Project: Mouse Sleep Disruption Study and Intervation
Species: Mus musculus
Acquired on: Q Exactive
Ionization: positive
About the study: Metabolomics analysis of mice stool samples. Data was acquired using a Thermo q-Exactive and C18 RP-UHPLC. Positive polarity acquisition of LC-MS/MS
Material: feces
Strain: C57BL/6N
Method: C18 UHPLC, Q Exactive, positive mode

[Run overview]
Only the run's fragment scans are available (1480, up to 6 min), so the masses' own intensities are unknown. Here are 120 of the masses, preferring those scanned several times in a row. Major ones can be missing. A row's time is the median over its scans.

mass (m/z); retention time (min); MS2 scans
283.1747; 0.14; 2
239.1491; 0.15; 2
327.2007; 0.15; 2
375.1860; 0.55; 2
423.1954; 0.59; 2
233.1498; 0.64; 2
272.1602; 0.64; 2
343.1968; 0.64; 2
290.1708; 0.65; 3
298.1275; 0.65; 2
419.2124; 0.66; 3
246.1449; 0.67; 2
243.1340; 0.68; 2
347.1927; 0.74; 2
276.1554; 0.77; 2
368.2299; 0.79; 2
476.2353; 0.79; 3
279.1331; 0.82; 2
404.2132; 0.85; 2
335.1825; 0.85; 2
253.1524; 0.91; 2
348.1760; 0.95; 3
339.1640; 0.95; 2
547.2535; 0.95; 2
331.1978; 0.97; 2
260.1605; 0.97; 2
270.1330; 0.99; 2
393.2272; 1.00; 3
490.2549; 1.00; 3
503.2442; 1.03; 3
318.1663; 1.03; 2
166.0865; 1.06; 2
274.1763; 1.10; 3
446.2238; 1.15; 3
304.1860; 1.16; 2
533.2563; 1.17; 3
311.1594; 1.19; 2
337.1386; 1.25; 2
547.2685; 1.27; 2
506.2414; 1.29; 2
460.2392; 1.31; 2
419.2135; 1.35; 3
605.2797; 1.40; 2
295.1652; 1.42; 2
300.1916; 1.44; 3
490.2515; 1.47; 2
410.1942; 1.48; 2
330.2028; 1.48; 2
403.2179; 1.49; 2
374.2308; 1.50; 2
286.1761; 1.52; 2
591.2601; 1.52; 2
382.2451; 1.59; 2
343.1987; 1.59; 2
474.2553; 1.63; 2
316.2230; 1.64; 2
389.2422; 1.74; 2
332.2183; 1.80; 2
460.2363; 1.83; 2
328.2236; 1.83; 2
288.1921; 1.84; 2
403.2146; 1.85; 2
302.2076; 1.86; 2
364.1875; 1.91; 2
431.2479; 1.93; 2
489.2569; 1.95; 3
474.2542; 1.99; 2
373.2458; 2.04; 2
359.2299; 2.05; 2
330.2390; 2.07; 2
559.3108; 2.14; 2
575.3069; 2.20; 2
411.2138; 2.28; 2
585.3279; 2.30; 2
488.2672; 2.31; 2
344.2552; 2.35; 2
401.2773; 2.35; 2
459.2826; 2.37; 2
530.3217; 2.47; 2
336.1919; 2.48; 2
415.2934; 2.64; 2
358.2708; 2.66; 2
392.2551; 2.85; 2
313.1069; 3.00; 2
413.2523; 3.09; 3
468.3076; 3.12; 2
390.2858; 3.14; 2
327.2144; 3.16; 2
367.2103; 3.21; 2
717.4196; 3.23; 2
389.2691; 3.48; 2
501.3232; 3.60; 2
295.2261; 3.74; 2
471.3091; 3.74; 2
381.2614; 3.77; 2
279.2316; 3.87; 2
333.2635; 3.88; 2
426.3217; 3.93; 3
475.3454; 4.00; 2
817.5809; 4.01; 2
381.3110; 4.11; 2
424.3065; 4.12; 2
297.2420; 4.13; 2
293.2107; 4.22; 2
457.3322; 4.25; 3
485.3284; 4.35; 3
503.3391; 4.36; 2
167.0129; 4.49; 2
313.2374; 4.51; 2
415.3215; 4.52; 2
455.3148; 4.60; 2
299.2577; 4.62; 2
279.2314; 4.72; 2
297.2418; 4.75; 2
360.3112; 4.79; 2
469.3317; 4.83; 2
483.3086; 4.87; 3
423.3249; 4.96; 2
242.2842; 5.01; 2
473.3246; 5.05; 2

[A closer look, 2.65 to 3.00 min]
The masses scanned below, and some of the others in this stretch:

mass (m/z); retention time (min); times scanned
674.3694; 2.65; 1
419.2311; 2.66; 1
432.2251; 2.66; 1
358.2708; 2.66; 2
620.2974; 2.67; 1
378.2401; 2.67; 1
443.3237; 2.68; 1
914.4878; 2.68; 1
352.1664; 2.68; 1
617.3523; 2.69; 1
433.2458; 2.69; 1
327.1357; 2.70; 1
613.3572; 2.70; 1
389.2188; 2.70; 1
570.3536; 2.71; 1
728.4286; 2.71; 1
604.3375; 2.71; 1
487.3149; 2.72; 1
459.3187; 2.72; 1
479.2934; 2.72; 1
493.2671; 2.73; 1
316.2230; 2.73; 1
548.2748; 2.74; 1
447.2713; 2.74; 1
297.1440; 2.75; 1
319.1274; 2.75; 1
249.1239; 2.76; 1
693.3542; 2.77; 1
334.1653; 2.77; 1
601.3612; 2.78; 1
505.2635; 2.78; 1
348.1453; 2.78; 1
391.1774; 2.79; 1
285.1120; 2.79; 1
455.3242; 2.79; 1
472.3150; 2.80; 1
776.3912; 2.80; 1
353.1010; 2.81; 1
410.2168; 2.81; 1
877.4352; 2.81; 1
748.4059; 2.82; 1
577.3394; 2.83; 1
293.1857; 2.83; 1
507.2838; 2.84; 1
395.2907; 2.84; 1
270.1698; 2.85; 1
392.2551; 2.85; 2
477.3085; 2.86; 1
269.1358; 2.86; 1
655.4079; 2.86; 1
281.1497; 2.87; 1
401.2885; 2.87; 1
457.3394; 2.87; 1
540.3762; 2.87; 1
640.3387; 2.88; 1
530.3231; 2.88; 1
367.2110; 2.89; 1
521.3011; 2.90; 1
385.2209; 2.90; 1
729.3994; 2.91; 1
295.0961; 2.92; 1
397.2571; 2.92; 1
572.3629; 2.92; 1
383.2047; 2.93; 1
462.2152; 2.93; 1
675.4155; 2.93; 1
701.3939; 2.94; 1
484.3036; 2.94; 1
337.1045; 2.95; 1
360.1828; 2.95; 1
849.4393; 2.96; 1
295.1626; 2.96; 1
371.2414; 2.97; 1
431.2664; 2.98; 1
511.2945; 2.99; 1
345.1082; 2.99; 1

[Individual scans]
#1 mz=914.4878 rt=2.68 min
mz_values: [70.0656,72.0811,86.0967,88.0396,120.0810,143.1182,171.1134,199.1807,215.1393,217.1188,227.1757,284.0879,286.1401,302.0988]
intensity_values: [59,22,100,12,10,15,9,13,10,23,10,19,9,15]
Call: Tentative composition C40H68N9O15+. This scan alone may not settle the call.
Peak formulas, by exact mass: 70.0656 C4H8N+; 72.0811 C4H10N+; 86.0967 C5H12N+; 88.0396 C3H6NO2+; 143.1182 C7H15N2O+; 171.1134 C8H15N2O2+; 199.1807 C11H23N2O+; 215.1393 C10H19N2O3+; 227.1757 C12H23N2O2+

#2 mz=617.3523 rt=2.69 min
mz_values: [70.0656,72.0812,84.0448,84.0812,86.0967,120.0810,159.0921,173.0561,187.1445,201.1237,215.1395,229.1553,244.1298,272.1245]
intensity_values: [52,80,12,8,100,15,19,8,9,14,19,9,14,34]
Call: Tentative composition C27H49N6O10+.
Peak formulas, by exact mass: 70.0656 C4H8N+; 72.0812 C4H10N+; 84.0448 C4H6NO+; 84.0812 C5H10N+; 86.0967 C5H12N+; 159.0921 C10H11N2+; 187.1445 C9H19N2O2+; 201.1237 C9H17N2O3+; 215.1395 C10H19N2O3+; 229.1553 C11H21N2O3+; 244.1298 C10H18N3O4+; 272.1245 C11H18N3O5+

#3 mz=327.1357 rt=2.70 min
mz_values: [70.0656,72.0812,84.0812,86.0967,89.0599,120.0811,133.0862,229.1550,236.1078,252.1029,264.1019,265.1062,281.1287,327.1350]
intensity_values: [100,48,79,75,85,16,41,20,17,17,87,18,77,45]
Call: Ion C18H19N2O4+, likely [M+H]+ of C18H18N2O4; structure open.
Chance of each structure for C18H18N2O4 [M+H]+: NC(CCCCN1C(=O)c2cccc3cccc(c23)C1=O)C(=O)O (in silico) 0.18; none of these 0.82
Peak formulas, by exact mass: 70.0656 C4H8N+; 72.0812 C4H10N+; 84.0812 C5H10N+; 86.0967 C5H12N+; 236.1078 C16H14NO+ (C2H5NO3 lost); 252.1029 C16H14NO2+ (C2H5NO2 lost); 264.1019 C17H14NO2+ (CH5NO2 lost); 281.1287 C17H17N2O2+ (CH2O2 lost); 327.1350 precursor

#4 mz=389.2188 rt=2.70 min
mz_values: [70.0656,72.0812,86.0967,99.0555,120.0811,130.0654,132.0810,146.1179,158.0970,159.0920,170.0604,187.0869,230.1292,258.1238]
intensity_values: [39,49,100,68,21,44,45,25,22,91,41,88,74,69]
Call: [M+H]+ of C20H28N4O4; a weak lead is CCC(C)C(NC(=O)C(Cc1c[nH]c2ccccc12)NC(=O)C(C)N)C(=O)O or something close to it.
Peak formulas, by exact mass: 70.0656 C4H8N+; 72.0812 C4H10N+; 86.0967 C5H12N+; 99.0555 C4H7N2O+; 130.0654 C9H8N+; 132.0810 C9H10N+; 146.1179 C7H16NO2+; 158.0970 C11H12N+; 159.0920 C10H11N2+; 170.0604 C11H8NO+; 187.0869 C11H11N2O+; 230.1292 C13H16N3O+; 258.1238 C14H16N3O2+

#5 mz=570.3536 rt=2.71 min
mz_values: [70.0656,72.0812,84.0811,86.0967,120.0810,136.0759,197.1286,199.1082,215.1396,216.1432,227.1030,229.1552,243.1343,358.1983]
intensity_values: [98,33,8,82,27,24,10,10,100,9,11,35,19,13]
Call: Tentative composition C27H48N5O8+. This scan alone may not settle the call.
Peak formulas, by exact mass: 70.0656 C4H8N+; 72.0812 C4H10N+; 84.0811 C5H10N+; 86.0967 C5H12N+; 136.0759 C8H10NO+; 197.1286 C10H17N2O2+; 199.1082 C9H15N2O3+; 215.1396 C10H19N2O3+; 227.1030 C10H15N2O4+; 229.1552 C11H21N2O3+; 243.1343 C11H19N2O4+; 358.1983 C16H28N3O6+

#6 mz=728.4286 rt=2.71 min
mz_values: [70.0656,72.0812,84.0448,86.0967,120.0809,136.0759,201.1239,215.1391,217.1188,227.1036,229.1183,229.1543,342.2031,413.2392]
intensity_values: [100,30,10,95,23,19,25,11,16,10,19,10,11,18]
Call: Fragments with one fitting formula: 86.0967 C5H12N+, 84.0448 C4H6NO+, 72.0812 C4H10N+, 70.0656 C4H8N+.

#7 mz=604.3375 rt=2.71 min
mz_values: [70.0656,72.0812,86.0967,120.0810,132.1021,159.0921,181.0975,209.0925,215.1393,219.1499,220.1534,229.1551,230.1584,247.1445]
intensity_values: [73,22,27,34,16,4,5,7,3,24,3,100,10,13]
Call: Ion C30H46N5O8+, likely [M+H]+ of C30H45N5O8; structure open. Likely class: Polypeptides.
Peak formulas, by exact mass: 70.0656 C4H8N+; 72.0812 C4H10N+; 86.0967 C5H12N+; 132.1021 C6H14NO2+; 181.0975 C9H13N2O2+; 209.0925 C10H13N2O3+; 219.1499 C13H19N2O+; 229.1551 C11H21N2O3+; 247.1445 C14H19N2O2+

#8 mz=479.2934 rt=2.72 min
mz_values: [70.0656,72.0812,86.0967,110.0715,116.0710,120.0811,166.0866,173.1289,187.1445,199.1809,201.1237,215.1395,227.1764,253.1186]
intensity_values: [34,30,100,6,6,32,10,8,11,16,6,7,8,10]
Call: Tentative formulas, best first: C26H43N2O4S+, score 0.28. Fragments with one fitting formula: 116.0710 C5H10NO2+, 86.0967 C5H12N+, 72.0812 C4H10N+, 70.0656 C4H8N+.

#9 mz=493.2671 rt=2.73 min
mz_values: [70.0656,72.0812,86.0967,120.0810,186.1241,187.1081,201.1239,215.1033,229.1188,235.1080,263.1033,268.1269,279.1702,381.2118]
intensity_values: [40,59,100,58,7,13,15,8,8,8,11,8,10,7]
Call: Ion C24H37N4O7+, likely [M+H]+ of C24H36N4O7; structure open.
Peak formulas, by exact mass: 70.0656 C4H8N+; 72.0812 C4H10N+; 86.0967 C5H12N+; 186.1241 C8H16N3O2+; 187.1081 C8H15N2O3+; 201.1239 C9H17N2O3+; 215.1033 C9H15N2O4+; 229.1188 C10H17N2O4+; 235.1080 C12H15N2O3+; 263.1033 C13H15N2O4+; 279.1702 C15H23N2O3+; 381.2118 C18H29N4O5+

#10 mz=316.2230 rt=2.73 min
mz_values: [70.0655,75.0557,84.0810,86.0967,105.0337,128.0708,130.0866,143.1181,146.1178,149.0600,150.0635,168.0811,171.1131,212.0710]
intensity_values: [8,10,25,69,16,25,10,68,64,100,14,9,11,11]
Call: Ion C15H30N3O4+, likely [M+H]+ of C15H29N3O4; structure open. This scan alone may not settle the call.
Peak formulas, by exact mass: 70.0655 C4H8N+; 75.0557 C2H7N2O+; 84.0810 C5H10N+; 86.0967 C5H12N+; 105.0337 C7H5O+; 128.0708 C6H10NO2+; 130.0866 C6H12NO2+; 143.1181 C7H15N2O+; 146.1178 C7H16NO2+; 149.0600 C9H9O2+; 168.0811 C12H10N+; 171.1131 C8H15N2O2+

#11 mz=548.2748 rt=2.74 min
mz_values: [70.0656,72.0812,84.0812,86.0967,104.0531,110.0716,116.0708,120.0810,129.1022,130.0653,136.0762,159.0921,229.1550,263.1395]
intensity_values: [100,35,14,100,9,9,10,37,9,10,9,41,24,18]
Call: Fragments with one fitting formula: 130.0653 C9H8N+, 116.0708 C5H10NO2+, 86.0967 C5H12N+, 84.0812 C5H10N+, 72.0812 C4H10N+, 70.0656 C4H8N+.

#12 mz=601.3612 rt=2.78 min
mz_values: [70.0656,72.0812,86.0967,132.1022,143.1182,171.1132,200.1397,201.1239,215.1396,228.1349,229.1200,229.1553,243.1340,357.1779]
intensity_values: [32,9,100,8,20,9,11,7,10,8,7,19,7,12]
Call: Fragments with one fitting formula: 86.0967 C5H12N+, 72.0812 C4H10N+, 70.0656 C4H8N+.

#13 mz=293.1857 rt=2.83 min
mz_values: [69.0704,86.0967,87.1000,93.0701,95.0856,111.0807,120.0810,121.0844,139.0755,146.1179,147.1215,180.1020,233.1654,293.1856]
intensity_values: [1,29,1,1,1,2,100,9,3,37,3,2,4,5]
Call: Ion C16H25N2O3+, likely [M+H]+ of C16H24N2O3; structure open. Likely class: Carboxylic acids and derivatives.
Chance of each structure for C16H24N2O3 [M+H]+: COC(=O)C(CC(C)C)NC(=O)C(N)Cc1ccccc1 0.46; COC(=O)C(Cc1ccccc1)NC(=O)C(N)CC(C)C 0.07; CCC(C)C(NC(=O)C(N)Cc1ccccc1)C(=O)OC (in silico) 0.03; none of these 0.44
Peak formulas, by exact mass: 86.0967 C5H12N+; 146.1179 C7H16NO2+; 233.1654 C14H21N2O+ (C2H4O2 lost); 293.1856 precursor

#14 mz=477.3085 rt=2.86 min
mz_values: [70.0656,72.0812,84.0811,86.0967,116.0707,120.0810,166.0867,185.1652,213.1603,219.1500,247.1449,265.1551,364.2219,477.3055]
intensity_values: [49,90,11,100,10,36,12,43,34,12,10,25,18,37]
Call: Ion C25H41N4O5+, likely [M+H]+ of C25H40N4O5; structure open.
Peak formulas, by exact mass: 70.0656 C4H8N+; 72.0812 C4H10N+; 84.0811 C5H10N+; 86.0967 C5H12N+; 116.0707 C5H10NO2+; 166.0867 C9H12NO2+; 185.1652 C10H21N2O+; 213.1603 C11H21N2O2+; 219.1500 C13H19N2O+; 247.1449 C14H19N2O2+; 265.1551 C14H21N2O3+; 364.2219 C19H30N3O4+; 477.3055 precursor

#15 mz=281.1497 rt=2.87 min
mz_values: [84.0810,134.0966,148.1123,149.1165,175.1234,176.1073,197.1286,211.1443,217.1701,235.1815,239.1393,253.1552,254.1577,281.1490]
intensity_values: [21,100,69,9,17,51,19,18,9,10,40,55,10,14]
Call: Composition C14H21N2O4+; not identified further.
Chance of each structure for C14H20N2O4 [M+H]+: CC(=O)NC(CCCCn1c(C)ccc1C=O)C(=O)O (in silico) 0.14; CC(=O)NC1C=CC(CCC(NC(C)=O)C(=O)O)C=C1 0.09; CC(=O)NC(CCCCn1cccc1C(C)=O)C(=O)O (in silico) 0.04; none of these 0.73
Peak formulas, by exact mass: 84.0810 C5H10N+; 134.0966 C9H12N+; 148.1123 C10H14N+; 175.1234 C11H15N2+; 176.1073 C11H14NO+; 197.1286 C10H17N2O2+ (C4H4O2 lost); 211.1443 C11H19N2O2+ (C3H2O2 lost); 239.1393 C12H19N2O3+ (C2H2O lost); 253.1552 C13H21N2O3+ (CO lost); 281.1490 precursor

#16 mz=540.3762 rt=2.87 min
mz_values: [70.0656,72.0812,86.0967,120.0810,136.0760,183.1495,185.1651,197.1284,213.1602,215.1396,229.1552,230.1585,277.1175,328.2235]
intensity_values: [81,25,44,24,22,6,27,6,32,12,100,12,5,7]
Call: Ion C27H50N5O6+, likely [M+H]+ of C27H49N5O6; structure open.
Peak formulas, by exact mass: 70.0656 C4H8N+; 72.0812 C4H10N+; 86.0967 C5H12N+; 136.0760 C8H10NO+; 183.1495 C10H19N2O+; 185.1651 C10H21N2O+; 197.1284 C10H17N2O2+; 213.1602 C11H21N2O2+; 215.1396 C10H19N2O3+; 229.1552 C11H21N2O3+; 277.1175 C14H17N2O4+; 328.2235 C16H30N3O4+

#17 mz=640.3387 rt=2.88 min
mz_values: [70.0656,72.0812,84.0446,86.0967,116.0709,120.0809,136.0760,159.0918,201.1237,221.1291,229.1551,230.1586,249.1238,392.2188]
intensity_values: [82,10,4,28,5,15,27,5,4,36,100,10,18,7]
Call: Fragments with one fitting formula: 86.0967 C5H12N+, 72.0812 C4H10N+, 70.0656 C4H8N+.

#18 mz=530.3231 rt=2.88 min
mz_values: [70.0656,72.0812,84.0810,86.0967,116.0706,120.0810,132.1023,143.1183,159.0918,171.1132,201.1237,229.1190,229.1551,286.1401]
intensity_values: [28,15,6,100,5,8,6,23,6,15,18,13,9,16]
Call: Ion C24H44N5O8+, likely [M+H]+ of C24H43N5O8; structure open. This scan alone may not settle the call.
Peak formulas, by exact mass: 70.0656 C4H8N+; 72.0812 C4H10N+; 84.0810 C5H10N+; 86.0967 C5H12N+; 116.0706 C5H10NO2+; 132.1023 C6H14NO2+; 143.1183 C7H15N2O+; 159.0918 C10H11N2+; 171.1132 C8H15N2O2+; 201.1237 C9H17N2O3+; 229.1190 C10H17N2O4+; 229.1551 C11H21N2O3+; 286.1401 C12H20N3O5+

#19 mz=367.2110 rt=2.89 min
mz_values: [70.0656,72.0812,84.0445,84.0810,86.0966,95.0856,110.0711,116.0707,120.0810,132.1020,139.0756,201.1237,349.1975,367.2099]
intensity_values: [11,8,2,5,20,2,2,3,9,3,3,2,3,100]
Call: Fragments with one fitting formula: 116.0707 C5H10NO2+, 95.0856 C7H11+, 86.0966 C5H12N+, 84.0810 C5H10N+, 84.0445 C4H6NO+, 72.0812 C4H10N+, 70.0656 C4H8N+.

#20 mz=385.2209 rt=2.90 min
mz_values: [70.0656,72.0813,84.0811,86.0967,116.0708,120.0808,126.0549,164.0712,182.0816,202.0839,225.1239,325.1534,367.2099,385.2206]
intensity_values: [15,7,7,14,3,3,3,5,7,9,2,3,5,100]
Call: Neutral losses: H2O to 367.2099. Fragments with one fitting formula: 116.0708 C5H10NO2+, 86.0967 C5H12N+, 84.0811 C5H10N+, 72.0813 C4H10N+, 70.0656 C4H8N+.

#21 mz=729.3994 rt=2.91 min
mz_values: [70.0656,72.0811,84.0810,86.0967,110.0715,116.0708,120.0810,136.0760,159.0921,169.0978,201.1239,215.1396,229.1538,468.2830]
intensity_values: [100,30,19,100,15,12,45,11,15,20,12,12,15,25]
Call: Ion C35H53N8O9+, likely [M+H]+ of C35H52N8O9; structure open. This scan alone may not settle the call.
Chance of each structure for C35H52N8O9 [M+H]+: CC(C)CC(NC(=O)C(C)NC(=O)C1CCCN1C(=O)C1CCCN1C(=O)C(Cc1ccccc1)NC(=O)C(N)CC(N)=O)C(=O)NC(C)C(=O)O (in silico) 0.13; none of these 0.87
Peak formulas, by exact mass: 70.0656 C4H8N+; 72.0811 C4H10N+; 84.0810 C5H10N+; 86.0967 C5H12N+; 110.0715 C5H8N3+; 116.0708 C5H10NO2+; 136.0760 C8H10NO+; 159.0921 C10H11N2+; 169.0978 C8H13N2O2+; 201.1239 C9H17N2O3+; 215.1396 C10H19N2O3+

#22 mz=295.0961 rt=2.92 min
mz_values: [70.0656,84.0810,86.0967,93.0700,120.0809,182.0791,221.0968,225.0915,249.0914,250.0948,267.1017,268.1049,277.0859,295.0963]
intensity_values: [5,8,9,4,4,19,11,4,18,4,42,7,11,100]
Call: Tentative formulas, best first: C13H16ClN4O2+, score 0.33; C10H19N2O6S+, score 0.25. Neutral losses: H2O to 277.0859, CO to 267.1017, CH2O2 to 249.0914, C2H2O3 to 221.0968. Fragments with one fitting formula: 93.0700 C7H9+, 86.0967 C5H12N+, 84.0810 C5H10N+, 70.0656 C4H8N+.

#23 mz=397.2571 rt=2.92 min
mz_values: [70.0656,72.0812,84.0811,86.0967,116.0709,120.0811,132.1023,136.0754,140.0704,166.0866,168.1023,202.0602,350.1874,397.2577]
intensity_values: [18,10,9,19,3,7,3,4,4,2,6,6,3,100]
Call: Fragments with one fitting formula: 116.0709 C5H10NO2+, 86.0967 C5H12N+, 84.0811 C5H10N+, 72.0812 C4H10N+, 70.0656 C4H8N+.

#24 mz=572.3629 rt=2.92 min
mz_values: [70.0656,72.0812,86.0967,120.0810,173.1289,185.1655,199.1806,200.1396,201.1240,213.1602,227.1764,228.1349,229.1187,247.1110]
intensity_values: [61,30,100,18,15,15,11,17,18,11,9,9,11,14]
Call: Fragments with one fitting formula: 86.0967 C5H12N+, 72.0812 C4H10N+, 70.0656 C4H8N+.

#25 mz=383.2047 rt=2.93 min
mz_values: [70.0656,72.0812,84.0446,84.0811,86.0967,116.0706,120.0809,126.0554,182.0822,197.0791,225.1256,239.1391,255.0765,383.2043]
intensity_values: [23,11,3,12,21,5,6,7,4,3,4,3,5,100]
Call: Fragments with one fitting formula: 116.0706 C5H10NO2+, 86.0967 C5H12N+, 84.0811 C5H10N+, 84.0446 C4H6NO+, 72.0812 C4H10N+, 70.0656 C4H8N+.

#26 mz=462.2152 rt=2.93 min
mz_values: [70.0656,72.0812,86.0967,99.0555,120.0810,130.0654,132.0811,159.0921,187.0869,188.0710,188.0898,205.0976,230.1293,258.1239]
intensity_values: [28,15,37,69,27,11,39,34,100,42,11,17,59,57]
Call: Likely CC(N)C(=O)NC(Cc1c[nH]c2ccccc12)C(=O)NC(Cc1c[nH]c2ccccc12)C(=O)O or a close isomer (C25H27N5O4, [M+H]+).
Peak formulas, by exact mass: 70.0656 C4H8N+; 72.0812 C4H10N+; 86.0967 C5H12N+; 99.0555 C4H7N2O+; 130.0654 C9H8N+; 132.0811 C9H10N+; 159.0921 C10H11N2+; 187.0869 C11H11N2O+; 188.0710 C11H10NO2+; 205.0976 C11H13N2O2+; 230.1293 C13H16N3O+; 258.1239 C14H16N3O2+

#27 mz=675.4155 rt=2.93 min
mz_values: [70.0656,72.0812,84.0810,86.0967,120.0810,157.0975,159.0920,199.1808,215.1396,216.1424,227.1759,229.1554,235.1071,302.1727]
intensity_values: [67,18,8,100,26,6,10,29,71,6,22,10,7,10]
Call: Fragments with one fitting formula: 86.0967 C5H12N+, 84.0810 C5H10N+, 72.0812 C4H10N+, 70.0656 C4H8N+.

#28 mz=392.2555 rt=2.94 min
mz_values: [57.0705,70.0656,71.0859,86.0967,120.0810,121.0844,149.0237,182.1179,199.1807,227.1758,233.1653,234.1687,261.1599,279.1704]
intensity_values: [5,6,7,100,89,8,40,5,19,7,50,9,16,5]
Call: Ion C21H34N3O4+, likely [M+H]+ of C21H33N3O4; structure open.
Chance of each structure for C21H33N3O4 [M+H]+: Ile-Phe-Ile, CCC(C)C(N)C(=O)NC(Cc1ccccc1)C(=O)NC(C(=O)O)C(C)CC 0.09; Leu-Phe-Ile, CCC(C)C(NC(=O)C(Cc1ccccc1)NC(=O)C(N)CC(C)C)C(=O)O 0.07; Leu-Phe-Leu, CC(C)CC(N)C(=O)NC(Cc1ccccc1)C(=O)NC(CC(C)C)C(=O)O 0.05; Ile-Phe-Leu, CCC(C)C(N)C(=O)NC(Cc1ccccc1)C(=O)NC(CC(C)C)C(=O)O 0.03; none of these 0.76
Peak formulas, by exact mass: 57.0705 C4H9+; 70.0656 C4H8N+; 71.0859 C5H11+; 86.0967 C5H12N+; 149.0237 C8H5O3+; 182.1179 C10H16NO2+; 199.1807 C11H23N2O+; 227.1758 C12H23N2O2+; 233.1653 C14H21N2O+; 261.1599 C15H21N2O2+; 279.1704 C15H23N2O3+

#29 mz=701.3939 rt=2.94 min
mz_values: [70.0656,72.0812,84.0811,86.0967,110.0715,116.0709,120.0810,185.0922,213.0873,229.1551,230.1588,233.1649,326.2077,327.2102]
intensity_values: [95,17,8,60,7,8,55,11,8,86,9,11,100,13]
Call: Fragments with one fitting formula: 116.0709 C5H10NO2+, 86.0967 C5H12N+, 84.0811 C5H10N+, 72.0812 C4H10N+, 70.0656 C4H8N+.

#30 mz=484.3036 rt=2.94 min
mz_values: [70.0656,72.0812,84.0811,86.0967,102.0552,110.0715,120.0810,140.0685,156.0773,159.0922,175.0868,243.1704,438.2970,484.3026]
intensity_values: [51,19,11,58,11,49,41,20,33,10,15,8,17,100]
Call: Tentative composition C24H42N3O7+. This scan alone may not settle the call.
Peak formulas, by exact mass: 70.0656 C4H8N+; 72.0812 C4H10N+; 84.0811 C5H10N+; 86.0967 C5H12N+; 102.0552 C4H8NO2+; 110.0715 C5H8N3+; 156.0773 C6H10N3O2+; 159.0922 C10H11N2+; 175.0868 C10H11N2O+; 243.1704 C12H23N2O3+; 438.2970 C23H40N3O5+ (CH2O2 lost); 484.3026 precursor

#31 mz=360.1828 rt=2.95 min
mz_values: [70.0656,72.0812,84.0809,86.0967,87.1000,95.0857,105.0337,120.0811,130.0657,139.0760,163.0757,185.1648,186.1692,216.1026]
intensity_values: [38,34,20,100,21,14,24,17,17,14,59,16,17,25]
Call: Tentative composition C20H26NO5+. This scan alone may not settle the call.
Peak formulas, by exact mass: 95.0857 C7H11+; 105.0337 C7H5O+; 139.0760 C8H11O2+; 163.0757 C10H11O2+; 216.1026 C13H14NO2+

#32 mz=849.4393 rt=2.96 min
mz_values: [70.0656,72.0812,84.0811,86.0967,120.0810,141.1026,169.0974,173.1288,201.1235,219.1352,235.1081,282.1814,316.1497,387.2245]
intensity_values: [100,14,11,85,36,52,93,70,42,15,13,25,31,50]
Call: Composition C39H61N8O13+; not identified further.
Peak formulas, by exact mass: 70.0656 C4H8N+; 72.0812 C4H10N+; 84.0811 C5H10N+; 86.0967 C5H12N+; 141.1026 C7H13N2O+; 169.0974 C8H13N2O2+; 173.1288 C8H17N2O2+; 201.1235 C9H17N2O3+; 235.1081 C12H15N2O3+; 282.1814 C14H24N3O3+

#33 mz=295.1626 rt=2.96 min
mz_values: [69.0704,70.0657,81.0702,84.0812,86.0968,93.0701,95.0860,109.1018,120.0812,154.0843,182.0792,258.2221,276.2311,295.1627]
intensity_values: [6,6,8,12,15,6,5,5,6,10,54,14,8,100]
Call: Ion C13H24N2NaO4+, likely [M+Na]+ of C13H24N2O4; structure open.
Peak formulas, by exact mass: 69.0704 C5H9+; 70.0657 C4H8N+; 81.0702 C6H9+; 84.0812 C5H10N+; 86.0968 C5H12N+; 93.0701 C7H9+; 95.0860 C7H11+; 109.1018 C8H13+; 154.0843 C6H13NNaO2+; 182.0792 C7H13NNaO3+; 295.1627 precursor

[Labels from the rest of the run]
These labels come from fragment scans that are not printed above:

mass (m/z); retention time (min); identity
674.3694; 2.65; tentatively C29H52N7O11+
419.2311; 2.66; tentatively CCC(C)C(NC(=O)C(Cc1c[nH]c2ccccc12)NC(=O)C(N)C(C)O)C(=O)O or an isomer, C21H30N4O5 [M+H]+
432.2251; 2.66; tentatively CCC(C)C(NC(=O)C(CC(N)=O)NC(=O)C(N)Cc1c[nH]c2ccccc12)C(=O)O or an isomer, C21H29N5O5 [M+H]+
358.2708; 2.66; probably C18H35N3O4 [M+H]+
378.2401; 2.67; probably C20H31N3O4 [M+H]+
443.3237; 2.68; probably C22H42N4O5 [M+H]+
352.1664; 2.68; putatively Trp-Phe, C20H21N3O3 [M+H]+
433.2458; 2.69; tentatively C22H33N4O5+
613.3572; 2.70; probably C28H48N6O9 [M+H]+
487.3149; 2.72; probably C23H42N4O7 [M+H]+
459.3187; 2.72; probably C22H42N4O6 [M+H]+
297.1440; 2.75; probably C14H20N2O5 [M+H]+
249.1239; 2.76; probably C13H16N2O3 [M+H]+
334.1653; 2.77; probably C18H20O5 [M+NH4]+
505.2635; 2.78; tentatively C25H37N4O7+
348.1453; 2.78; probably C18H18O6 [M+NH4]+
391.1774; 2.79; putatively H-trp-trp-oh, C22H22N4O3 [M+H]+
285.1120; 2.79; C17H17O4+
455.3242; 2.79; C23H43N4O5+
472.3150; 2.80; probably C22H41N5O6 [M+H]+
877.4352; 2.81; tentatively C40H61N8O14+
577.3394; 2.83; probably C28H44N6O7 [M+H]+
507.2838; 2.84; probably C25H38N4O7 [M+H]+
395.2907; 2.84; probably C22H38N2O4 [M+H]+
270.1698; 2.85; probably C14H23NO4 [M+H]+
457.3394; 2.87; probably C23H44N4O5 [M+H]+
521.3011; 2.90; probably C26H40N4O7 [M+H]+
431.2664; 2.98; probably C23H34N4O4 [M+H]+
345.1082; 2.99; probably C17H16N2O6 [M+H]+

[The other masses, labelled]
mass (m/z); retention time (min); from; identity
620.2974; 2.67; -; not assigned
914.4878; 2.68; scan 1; tentatively C40H68N9O15+
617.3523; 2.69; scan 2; tentatively C27H49N6O10+
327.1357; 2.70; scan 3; probably C18H18N2O4 [M+H]+
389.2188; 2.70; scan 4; tentatively CCC(C)C(NC(=O)C(Cc1c[nH]c2ccccc12)NC(=O)C(C)N)C(=O)O or an isomer, C20H28N4O4 [M+H]+
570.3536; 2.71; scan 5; tentatively C27H48N5O8+
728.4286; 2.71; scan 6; not assigned
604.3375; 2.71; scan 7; probably C30H45N5O8 [M+H]+
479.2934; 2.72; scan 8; not assigned
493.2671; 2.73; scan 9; probably C24H36N4O7 [M+H]+
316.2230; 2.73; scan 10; probably C15H29N3O4 [M+H]+
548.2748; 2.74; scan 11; not assigned
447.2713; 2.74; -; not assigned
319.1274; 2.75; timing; probably [M+Na]+ of the molecule that gives 297.1440 (C14H20N2O5)
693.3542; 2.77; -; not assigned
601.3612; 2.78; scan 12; not assigned
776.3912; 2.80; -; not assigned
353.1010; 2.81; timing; probably [M+Na]+ of the molecule that gives 348.1453 (C18H18O6)
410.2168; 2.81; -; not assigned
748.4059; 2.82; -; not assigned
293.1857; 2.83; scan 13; probably C16H24N2O3 [M+H]+
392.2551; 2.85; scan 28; probably C21H33N3O4 [M+H]+
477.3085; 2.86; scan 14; probably C25H40N4O5 [M+H]+
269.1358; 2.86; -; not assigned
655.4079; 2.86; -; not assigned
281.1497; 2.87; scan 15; C14H21N2O4+
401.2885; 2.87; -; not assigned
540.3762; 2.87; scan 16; probably C27H49N5O6 [M+H]+
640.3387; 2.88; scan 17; not assigned
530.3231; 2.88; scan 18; probably C24H43N5O8 [M+H]+
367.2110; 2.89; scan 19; not assigned
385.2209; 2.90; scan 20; not assigned
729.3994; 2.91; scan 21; probably C35H52N8O9 [M+H]+
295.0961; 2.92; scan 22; not assigned
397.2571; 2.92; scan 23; not assigned
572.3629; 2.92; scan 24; not assigned
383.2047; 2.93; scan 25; not assigned
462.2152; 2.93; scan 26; likely CC(N)C(=O)NC(Cc1c[nH]c2ccccc12)C(=O)NC(Cc1c[nH]c2ccccc12)C(=O)O or an isomer, C25H27N5O4 [M+H]+
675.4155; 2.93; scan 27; not assigned
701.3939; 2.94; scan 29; not assigned
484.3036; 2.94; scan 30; tentatively C24H42N3O7+
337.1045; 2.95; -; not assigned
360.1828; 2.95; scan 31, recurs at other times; tentatively C20H26NO5+ (perhaps background, or a peak's tail)
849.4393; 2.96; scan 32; C39H61N8O13+
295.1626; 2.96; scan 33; probably C13H24N2O4 [M+Na]+
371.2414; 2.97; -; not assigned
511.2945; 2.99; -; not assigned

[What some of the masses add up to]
- At 2.75 min, 2 masses probably come from one molecule, C14H20N2O5: 297.1440 [M+H]+ and 319.1274 [M+Na]+.
- At 2.78 min, 2 masses probably come from one molecule, C18H18O6: 348.1453 [M+NH4]+ and 353.1010 [M+Na]+.